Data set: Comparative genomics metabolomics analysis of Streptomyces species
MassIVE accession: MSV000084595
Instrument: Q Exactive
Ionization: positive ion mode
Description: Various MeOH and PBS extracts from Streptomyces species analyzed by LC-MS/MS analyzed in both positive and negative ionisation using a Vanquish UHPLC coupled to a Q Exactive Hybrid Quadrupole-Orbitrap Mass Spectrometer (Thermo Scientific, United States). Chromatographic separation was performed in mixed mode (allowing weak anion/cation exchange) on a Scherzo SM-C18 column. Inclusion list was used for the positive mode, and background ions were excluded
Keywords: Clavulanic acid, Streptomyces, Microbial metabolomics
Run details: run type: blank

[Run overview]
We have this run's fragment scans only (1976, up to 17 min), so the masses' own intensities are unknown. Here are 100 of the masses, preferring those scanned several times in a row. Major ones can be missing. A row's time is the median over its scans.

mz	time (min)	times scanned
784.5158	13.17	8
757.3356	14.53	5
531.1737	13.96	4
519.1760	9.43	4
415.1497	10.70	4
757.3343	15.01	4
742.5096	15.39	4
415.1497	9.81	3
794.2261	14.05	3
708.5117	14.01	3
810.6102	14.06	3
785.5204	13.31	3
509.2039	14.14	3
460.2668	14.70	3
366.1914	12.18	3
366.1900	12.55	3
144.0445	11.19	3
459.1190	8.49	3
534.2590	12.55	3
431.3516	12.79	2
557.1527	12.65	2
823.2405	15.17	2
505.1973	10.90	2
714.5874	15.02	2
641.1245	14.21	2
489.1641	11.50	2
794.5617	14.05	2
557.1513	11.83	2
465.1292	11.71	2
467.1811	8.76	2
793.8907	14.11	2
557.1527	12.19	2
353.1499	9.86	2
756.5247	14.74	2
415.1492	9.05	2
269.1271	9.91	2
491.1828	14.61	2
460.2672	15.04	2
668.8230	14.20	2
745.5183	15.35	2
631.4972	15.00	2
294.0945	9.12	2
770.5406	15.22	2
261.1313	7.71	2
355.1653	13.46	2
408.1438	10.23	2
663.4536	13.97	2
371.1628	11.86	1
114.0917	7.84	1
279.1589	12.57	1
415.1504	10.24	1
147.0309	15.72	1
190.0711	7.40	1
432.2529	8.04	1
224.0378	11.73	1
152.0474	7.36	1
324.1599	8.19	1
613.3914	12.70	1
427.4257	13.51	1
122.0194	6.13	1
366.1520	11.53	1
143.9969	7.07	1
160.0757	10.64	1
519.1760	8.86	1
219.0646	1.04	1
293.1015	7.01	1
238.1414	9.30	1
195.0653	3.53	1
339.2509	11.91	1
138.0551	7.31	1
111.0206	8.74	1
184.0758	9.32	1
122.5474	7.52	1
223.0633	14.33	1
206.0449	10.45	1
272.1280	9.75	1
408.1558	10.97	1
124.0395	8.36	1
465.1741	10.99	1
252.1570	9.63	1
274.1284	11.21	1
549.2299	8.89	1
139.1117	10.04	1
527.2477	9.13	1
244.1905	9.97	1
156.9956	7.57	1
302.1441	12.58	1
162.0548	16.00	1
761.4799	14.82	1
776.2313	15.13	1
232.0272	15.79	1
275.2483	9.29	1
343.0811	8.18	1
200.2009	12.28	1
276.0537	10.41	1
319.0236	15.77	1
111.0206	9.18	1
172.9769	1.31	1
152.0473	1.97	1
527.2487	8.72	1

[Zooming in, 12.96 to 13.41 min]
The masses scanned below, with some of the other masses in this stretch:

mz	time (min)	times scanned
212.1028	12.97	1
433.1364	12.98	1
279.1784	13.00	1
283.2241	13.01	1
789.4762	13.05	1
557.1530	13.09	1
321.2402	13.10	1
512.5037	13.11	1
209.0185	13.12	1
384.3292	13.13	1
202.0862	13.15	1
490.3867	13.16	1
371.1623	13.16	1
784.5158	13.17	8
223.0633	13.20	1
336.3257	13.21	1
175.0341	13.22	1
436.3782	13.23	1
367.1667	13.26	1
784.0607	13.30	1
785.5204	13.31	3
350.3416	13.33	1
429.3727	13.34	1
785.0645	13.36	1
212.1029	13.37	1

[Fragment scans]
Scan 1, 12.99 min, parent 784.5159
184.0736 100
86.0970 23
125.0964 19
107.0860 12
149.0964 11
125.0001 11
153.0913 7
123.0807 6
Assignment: By mass alone: 149.0964 C10H13O+, 125.0964 C8H13O+, 123.0807 C8H11O+, 107.0860 C8H11+, 86.0970 C5H12N+.

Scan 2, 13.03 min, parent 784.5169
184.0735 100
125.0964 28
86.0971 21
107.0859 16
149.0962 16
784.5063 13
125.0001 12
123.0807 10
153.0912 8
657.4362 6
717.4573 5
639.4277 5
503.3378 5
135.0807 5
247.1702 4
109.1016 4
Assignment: By mass alone: 149.0962 C10H13O+, 125.0964 C8H13O+, 123.0807 C8H11O+, 107.0859 C8H11+, 86.0971 C5H12N+.

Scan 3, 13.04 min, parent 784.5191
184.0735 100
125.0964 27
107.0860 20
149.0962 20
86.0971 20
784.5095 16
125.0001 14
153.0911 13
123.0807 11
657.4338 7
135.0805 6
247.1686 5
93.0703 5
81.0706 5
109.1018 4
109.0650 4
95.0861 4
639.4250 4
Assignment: By mass alone: 149.0962 C10H13O+, 135.0805 C9H11O+, 125.0964 C8H13O+, 123.0807 C8H11O+, 107.0860 C8H11+, 93.0703 C7H9+, 86.0971 C5H12N+, 81.0706 C6H9+.

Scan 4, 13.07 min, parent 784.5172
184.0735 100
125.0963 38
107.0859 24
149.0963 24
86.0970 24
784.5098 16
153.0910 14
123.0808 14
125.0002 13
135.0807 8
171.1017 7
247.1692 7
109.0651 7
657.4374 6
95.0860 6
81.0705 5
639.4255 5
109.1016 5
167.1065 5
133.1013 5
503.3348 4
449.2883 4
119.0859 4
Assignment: By mass alone: 171.1017 C9H15O3+, 149.0963 C10H13O+, 135.0807 C9H11O+, 125.0963 C8H13O+, 123.0808 C8H11O+, 109.0651 C7H9O+, 107.0859 C8H11+, 95.0860 C7H11+, 86.0970 C5H12N+, 81.0705 C6H9+.

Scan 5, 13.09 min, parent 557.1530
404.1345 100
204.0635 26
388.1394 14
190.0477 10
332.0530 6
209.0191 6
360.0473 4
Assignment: Candidate ion formulas, none certain: C28H26N2NaO9+, score 0.18.

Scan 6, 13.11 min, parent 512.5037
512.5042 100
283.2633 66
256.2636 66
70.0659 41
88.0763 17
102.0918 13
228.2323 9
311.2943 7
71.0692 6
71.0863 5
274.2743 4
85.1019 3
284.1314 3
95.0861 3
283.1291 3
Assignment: The ion is C32H66NO3+.
Annotated peaks: 512.5042: C32H66NO3+ (precursor); 311.2943: C20H39O2+; 283.2633: C18H35O2+; 274.2743: C16H36NO2+; 256.2636: C16H34NO+; 228.2323: C14H30NO+; 102.0918: C5H12NO+; 95.0861: C7H11+; 88.0763: C4H10NO+; 85.1019: C6H13+; 71.0863: C5H11+; 70.0659: C4H8N+

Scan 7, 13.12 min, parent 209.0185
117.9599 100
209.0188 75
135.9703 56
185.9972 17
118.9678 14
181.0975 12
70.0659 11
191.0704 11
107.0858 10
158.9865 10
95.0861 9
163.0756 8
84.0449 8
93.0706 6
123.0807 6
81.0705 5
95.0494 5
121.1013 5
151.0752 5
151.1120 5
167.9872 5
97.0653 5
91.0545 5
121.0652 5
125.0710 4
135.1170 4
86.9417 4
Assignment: By mass alone: 84.0449 C4H6NO+.

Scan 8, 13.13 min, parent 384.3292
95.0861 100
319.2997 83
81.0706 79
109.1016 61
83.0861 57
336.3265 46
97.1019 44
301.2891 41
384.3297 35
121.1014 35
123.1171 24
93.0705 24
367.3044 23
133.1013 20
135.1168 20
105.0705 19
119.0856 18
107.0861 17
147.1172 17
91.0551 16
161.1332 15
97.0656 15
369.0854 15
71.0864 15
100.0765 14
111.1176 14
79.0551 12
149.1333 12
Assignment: Ion C23H46NOS+, likely [M+H]+ of C23H45NOS; structure open.
Annotated peaks: 384.3297: C23H46NOS+ (precursor); 367.3044: C23H43OS+ (loss of NH3); 336.3265: C22H42NO+ (loss of CH4S); 319.2997: C22H39O+; 301.2891: C22H37+; 161.1332: C12H17+; 149.1333: C11H17+; 147.1172: C11H15+; 135.1168: C10H15+; 133.1013: C10H13+; 123.1171: C9H15+; 121.1014: C9H13+; 119.0856: C9H11+; 111.1176: C8H15+; 109.1016: C8H13+; 107.0861: C8H11+; 105.0705: C8H9+; 100.0765: C5H10NO+; 97.1019: C7H13+; 97.0656: C6H9O+; 95.0861: C7H11+; 93.0705: C7H9+; 91.0551: C7H7+; 83.0861: C6H11+; 81.0706: C6H9+; 79.0551: C6H7+; 71.0864: C5H11+

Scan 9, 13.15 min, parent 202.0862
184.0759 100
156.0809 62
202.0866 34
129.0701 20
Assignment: Formula C12H11NO2 ([M+H]+), rings plus double bonds: 8. No structure assigned.
Annotated peaks: 202.0866: C12H12NO2+ (precursor); 184.0759: C12H10NO+ (loss of H2O); 156.0809: C11H10N+ (loss of CH2O2); 129.0701: C10H9+ (loss of C2H3NO2)

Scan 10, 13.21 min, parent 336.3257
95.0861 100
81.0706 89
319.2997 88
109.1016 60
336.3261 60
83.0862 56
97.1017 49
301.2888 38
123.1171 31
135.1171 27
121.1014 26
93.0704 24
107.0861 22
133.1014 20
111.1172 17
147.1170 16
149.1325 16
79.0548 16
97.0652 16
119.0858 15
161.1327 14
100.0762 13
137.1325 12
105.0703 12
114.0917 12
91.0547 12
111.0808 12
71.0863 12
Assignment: Ion C22H42NO+, likely [M+H]+ of C22H41NO; structure open.
Annotated peaks: 336.3261: C22H42NO+ (precursor); 319.2997: C22H39O+ (loss of NH3); 301.2888: C22H37+ (loss of H2O + NH3); 161.1327: C12H17+; 149.1325: C11H17+ (loss of C11H25NO); 147.1170: C11H15+; 137.1325: C10H17+ (loss of C12H25NO); 135.1171: C10H15+; 133.1014: C10H13+; 123.1171: C9H15+; 121.1014: C9H13+; 119.0858: C9H11+; 114.0917: C6H12NO+; 111.1172: C8H15+; 111.0808: C7H11O+; 109.1016: C8H13+; 107.0861: C8H11+; 105.0703: C8H9+; 100.0762: C5H10NO+; 97.1017: C7H13+; 97.0652: C6H9O+; 95.0861: C7H11+; 93.0704: C7H9+; 91.0547: C7H7+; 83.0862: C6H11+; 81.0706: C6H9+; 79.0548: C6H7+; 71.0863: C5H11+

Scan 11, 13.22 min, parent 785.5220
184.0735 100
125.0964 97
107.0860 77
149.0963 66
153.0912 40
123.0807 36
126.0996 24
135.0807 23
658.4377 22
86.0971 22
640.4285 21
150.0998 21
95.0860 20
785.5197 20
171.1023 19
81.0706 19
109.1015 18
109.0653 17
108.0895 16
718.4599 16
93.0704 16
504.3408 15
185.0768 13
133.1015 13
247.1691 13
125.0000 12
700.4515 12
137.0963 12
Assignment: By mass alone: 171.1023 C9H15O3+, 149.0963 C10H13O+, 137.0963 C9H13O+, 135.0807 C9H11O+, 133.1015 C10H13+, 125.0964 C8H13O+, 123.0807 C8H11O+, 109.1015 C8H13+, 109.0653 C7H9O+, 107.0860 C8H11+, 95.0860 C7H11+, 93.0704 C7H9+, 86.0971 C5H12N+, 81.0706 C6H9+.

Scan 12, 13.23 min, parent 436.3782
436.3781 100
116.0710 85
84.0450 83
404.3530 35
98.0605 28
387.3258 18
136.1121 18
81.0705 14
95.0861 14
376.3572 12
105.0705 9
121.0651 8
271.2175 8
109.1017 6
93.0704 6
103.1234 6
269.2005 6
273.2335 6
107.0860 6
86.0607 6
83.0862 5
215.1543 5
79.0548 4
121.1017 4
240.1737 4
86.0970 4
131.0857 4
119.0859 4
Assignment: The ion is C27H50NO3+.
Annotated peaks: 436.3781: C27H50NO3+ (precursor); 404.3530: C26H46NO2+ (loss of CH4O); 387.3258: C26H43O2+; 376.3572: C25H46NO+ (loss of C2H4O2); 136.1121: C9H14N+; 131.0857: C10H11+; 121.1017: C9H13+; 121.0651: C8H9O+; 119.0859: C9H11+; 116.0710: C5H10NO2+; 109.1017: C8H13+; 107.0860: C8H11+; 105.0705: C8H9+; 98.0605: C5H8NO+; 95.0861: C7H11+; 93.0704: C7H9+; 86.0970: C5H12N+; 86.0607: C4H8NO+; 84.0450: C4H6NO+; 83.0862: C6H11+; 81.0705: C6H9+; 79.0548: C6H7+

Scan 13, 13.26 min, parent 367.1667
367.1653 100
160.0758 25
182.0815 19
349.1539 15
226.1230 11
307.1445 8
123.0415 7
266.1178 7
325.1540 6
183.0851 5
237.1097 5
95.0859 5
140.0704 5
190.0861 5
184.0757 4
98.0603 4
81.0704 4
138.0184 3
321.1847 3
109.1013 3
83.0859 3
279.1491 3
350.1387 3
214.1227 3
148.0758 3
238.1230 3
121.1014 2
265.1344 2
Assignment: The ion is C21H23N2O4+.
Annotated peaks: 367.1653: C21H23N2O4+ (precursor); 350.1387: C21H20NO4+ (loss of NH3); 307.1445: C19H19N2O2+ (loss of C2H4O2); 279.1491: C18H19N2O+ (loss of C3H4O3); 266.1178: C17H16NO2+ (loss of C4H7NO2); 265.1344: C17H17N2O+ (loss of C4H6O3); 238.1230: C16H16NO+ (loss of C5H7NO3); 226.1230: C15H16NO+ (loss of C6H7NO3); 214.1227: C14H16NO+ (loss of C7H7NO3); 190.0861: C11H12NO2+ (loss of C10H11NO2); 184.0757: C12H10NO+ (loss of C9H13NO3); 182.0815: C9H12NO3+ (loss of C12H11NO); 160.0758: C10H10NO+; 148.0758: C9H10NO+; 140.0704: C7H10NO2+; 138.0184: C6H4NO3+; 121.1014: C9H13+; 109.1013: C8H13+; 98.0603: C5H8NO+; 95.0859: C7H11+; 83.0859: C6H11+; 81.0704: C6H9+

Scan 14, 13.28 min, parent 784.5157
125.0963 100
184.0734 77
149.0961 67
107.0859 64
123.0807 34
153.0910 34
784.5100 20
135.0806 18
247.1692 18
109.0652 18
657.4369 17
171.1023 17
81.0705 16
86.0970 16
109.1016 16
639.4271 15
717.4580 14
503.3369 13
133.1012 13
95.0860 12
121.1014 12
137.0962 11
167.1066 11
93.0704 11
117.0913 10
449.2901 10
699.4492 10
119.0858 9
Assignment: Tentatively the lipid PS 36:4 (C42H74NO10P, [M+H]+). This scan alone may not settle the call.
Annotated peaks: 784.5100: C42H75NO10P+ (precursor); 717.4580: C37H68NO10P+•; 449.2901: C26H41O6+; 247.1692: C16H23O2+; 184.0734: C5H15NO4P+; 171.1023: C9H15O3+; 167.1066: C10H15O2+; 153.0910: C9H13O2+; 149.0961: C10H13O+; 137.0962: C9H13O+; 135.0806: C9H11O+; 133.1012: C10H13+; 125.0963: C8H13O+; 123.0807: C8H11O+; 121.1014: C9H13+; 119.0858: C9H11+; 117.0913: C6H13O2+; 109.1016: C8H13+; 109.0652: C7H9O+; 107.0859: C8H11+; 95.0860: C7H11+; 93.0704: C7H9+; 86.0970: C5H12N+; 81.0705: C6H9+

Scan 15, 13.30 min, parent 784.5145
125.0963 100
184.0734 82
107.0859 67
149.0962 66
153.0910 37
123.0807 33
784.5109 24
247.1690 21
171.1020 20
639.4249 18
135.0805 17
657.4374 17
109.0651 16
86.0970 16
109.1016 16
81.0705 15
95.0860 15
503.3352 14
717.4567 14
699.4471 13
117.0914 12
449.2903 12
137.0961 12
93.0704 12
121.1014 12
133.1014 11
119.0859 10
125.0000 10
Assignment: Likely the lipid PS 36:4 (C42H74NO10P, [M+H]+). This scan alone may not settle the call.
Annotated peaks: 784.5109: C42H75NO10P+ (precursor); 699.4471: C37H66NO9P+•; 639.4249: C32H64O10P+ (loss of C10H11N); 503.3352: C23H52O9P+; 449.2903: C26H41O6+; 247.1690: C16H23O2+; 184.0734: C5H15NO4P+; 171.1020: C9H15O3+; 153.0910: C9H13O2+; 149.0962: C10H13O+; 137.0961: C9H13O+; 135.0805: C9H11O+; 133.1014: C10H13+; 125.0963: C8H13O+; 125.0000: C2H6O4P+; 123.0807: C8H11O+; 121.1014: C9H13+; 119.0859: C9H11+; 117.0914: C6H13O2+; 109.1016: C8H13+; 109.0651: C7H9O+; 107.0859: C8H11+; 95.0860: C7H11+; 93.0704: C7H9+; 86.0970: C5H12N+; 81.0705: C6H9+

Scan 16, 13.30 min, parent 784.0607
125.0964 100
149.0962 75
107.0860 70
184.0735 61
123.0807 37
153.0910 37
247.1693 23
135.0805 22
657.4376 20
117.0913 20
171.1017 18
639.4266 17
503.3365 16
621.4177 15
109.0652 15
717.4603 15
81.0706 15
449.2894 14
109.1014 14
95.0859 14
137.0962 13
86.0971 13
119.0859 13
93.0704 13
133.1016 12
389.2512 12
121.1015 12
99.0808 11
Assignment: By mass alone: 171.1017 C9H15O3+, 149.0962 C10H13O+, 137.0962 C9H13O+, 135.0805 C9H11O+, 133.1016 C10H13+, 125.0964 C8H13O+, 123.0807 C8H11O+, 121.1015 C9H13+, 119.0859 C9H11+, 117.0913 C6H13O2+, 109.1014 C8H13+, 109.0652 C7H9O+, 107.0860 C8H11+, 99.0808 C6H11O+, 95.0859 C7H11+, 93.0704 C7H9+, 86.0971 C5H12N+, 81.0706 C6H9+.

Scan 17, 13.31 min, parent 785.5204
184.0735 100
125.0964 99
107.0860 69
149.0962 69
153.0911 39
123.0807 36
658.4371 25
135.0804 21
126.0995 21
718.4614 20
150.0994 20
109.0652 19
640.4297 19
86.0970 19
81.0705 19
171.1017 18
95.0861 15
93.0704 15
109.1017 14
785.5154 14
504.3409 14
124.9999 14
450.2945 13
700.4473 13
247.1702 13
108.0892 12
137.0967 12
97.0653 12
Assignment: By mass alone: 171.1017 C9H15O3+, 149.0962 C10H13O+, 137.0967 C9H13O+, 135.0804 C9H11O+, 125.0964 C8H13O+, 123.0807 C8H11O+, 109.1017 C8H13+, 109.0652 C7H9O+, 107.0860 C8H11+, 97.0653 C6H9O+, 95.0861 C7H11+, 93.0704 C7H9+, 86.0970 C5H12N+, 81.0705 C6H9+.

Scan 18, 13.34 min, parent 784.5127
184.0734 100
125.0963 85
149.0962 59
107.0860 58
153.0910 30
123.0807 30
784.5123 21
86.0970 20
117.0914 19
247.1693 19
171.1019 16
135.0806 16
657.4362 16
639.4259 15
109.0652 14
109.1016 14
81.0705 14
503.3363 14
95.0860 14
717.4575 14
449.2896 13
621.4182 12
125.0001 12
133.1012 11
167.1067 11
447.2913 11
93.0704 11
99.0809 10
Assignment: Likely the lipid PS 36:4 (C42H74NO10P, [M+H]+).
Annotated peaks: 784.5123: C42H75NO10P+ (precursor); 717.4575: C37H68NO10P+•; 621.4182: C39H57O6+; 449.2896: C26H41O6+; 447.2913: C26H42NO3P+•; 247.1693: C16H23O2+; 184.0734: C5H15NO4P+; 171.1019: C9H15O3+; 167.1067: C10H15O2+; 153.0910: C9H13O2+; 149.0962: C10H13O+; 135.0806: C9H11O+; 133.1012: C10H13+; 125.0963: C8H13O+; 125.0001: C2H6O4P+; 123.0807: C8H11O+; 117.0914: C6H13O2+; 109.1016: C8H13+; 109.0652: C7H9O+; 107.0860: C8H11+; 99.0809: C6H11O+; 95.0860: C7H11+; 93.0704: C7H9+; 86.0970: C5H12N+; 81.0705: C6H9+

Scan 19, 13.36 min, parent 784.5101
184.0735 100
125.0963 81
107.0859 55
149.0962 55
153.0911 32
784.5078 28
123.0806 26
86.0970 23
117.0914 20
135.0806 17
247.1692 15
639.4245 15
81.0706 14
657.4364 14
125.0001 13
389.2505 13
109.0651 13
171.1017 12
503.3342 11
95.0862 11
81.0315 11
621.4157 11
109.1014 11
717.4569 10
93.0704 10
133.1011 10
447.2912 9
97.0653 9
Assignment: Likely the lipid PS 36:4 (C42H74NO10P, [M+H]+).
Annotated peaks: 784.5078: C42H75NO10P+ (precursor); 639.4245: C32H64O10P+ (loss of C10H11N); 503.3342: C23H52O9P+; 247.1692: C16H23O2+; 184.0735: C5H15NO4P+; 171.1017: C9H15O3+; 153.0911: C9H13O2+; 149.0962: C10H13O+; 135.0806: C9H11O+; 133.1011: C10H13+; 125.0963: C8H13O+; 125.0001: C2H6O4P+; 123.0806: C8H11O+; 117.0914: C6H13O2+; 109.1014: C8H13+; 109.0651: C7H9O+; 107.0859: C8H11+; 97.0653: C6H9O+; 95.0862: C7H11+; 93.0704: C7H9+; 86.0970: C5H12N+; 81.0706: C6H9+

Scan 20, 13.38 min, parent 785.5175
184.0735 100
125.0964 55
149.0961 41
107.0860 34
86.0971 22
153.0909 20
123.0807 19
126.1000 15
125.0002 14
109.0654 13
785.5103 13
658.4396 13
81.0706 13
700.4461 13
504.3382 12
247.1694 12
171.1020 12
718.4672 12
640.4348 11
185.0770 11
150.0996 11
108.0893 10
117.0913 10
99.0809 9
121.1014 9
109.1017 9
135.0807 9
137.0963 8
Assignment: Tentatively the lipid PS 36:4 (C42H74NO10P, [M+H]+). What was isolated is the M+1 isotope of that ion.

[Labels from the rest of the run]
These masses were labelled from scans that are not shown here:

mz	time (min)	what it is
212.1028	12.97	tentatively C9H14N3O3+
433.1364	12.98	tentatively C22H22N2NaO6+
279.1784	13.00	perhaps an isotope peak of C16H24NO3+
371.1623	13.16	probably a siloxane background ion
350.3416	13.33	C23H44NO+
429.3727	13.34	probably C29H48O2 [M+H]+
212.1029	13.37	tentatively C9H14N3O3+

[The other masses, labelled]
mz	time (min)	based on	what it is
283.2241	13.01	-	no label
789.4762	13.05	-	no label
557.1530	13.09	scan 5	no label
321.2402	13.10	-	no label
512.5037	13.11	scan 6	C32H66NO3+
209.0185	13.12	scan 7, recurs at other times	no label (perhaps background, or a peak's tail)
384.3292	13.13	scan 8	probably C23H45NOS [M+H]+
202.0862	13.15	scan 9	probably C12H11NO2 [M+H]+
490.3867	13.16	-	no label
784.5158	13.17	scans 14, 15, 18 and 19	likely PS 36:4, C42H74NO10P [M+H]+
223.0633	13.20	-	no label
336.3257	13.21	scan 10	probably C22H41NO [M+H]+
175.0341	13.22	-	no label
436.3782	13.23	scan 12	C27H50NO3+
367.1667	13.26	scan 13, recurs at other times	C21H23N2O4+ (perhaps background, or a peak's tail)
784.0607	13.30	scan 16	no label
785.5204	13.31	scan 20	perhaps an isotope peak of C42H75NO10P+
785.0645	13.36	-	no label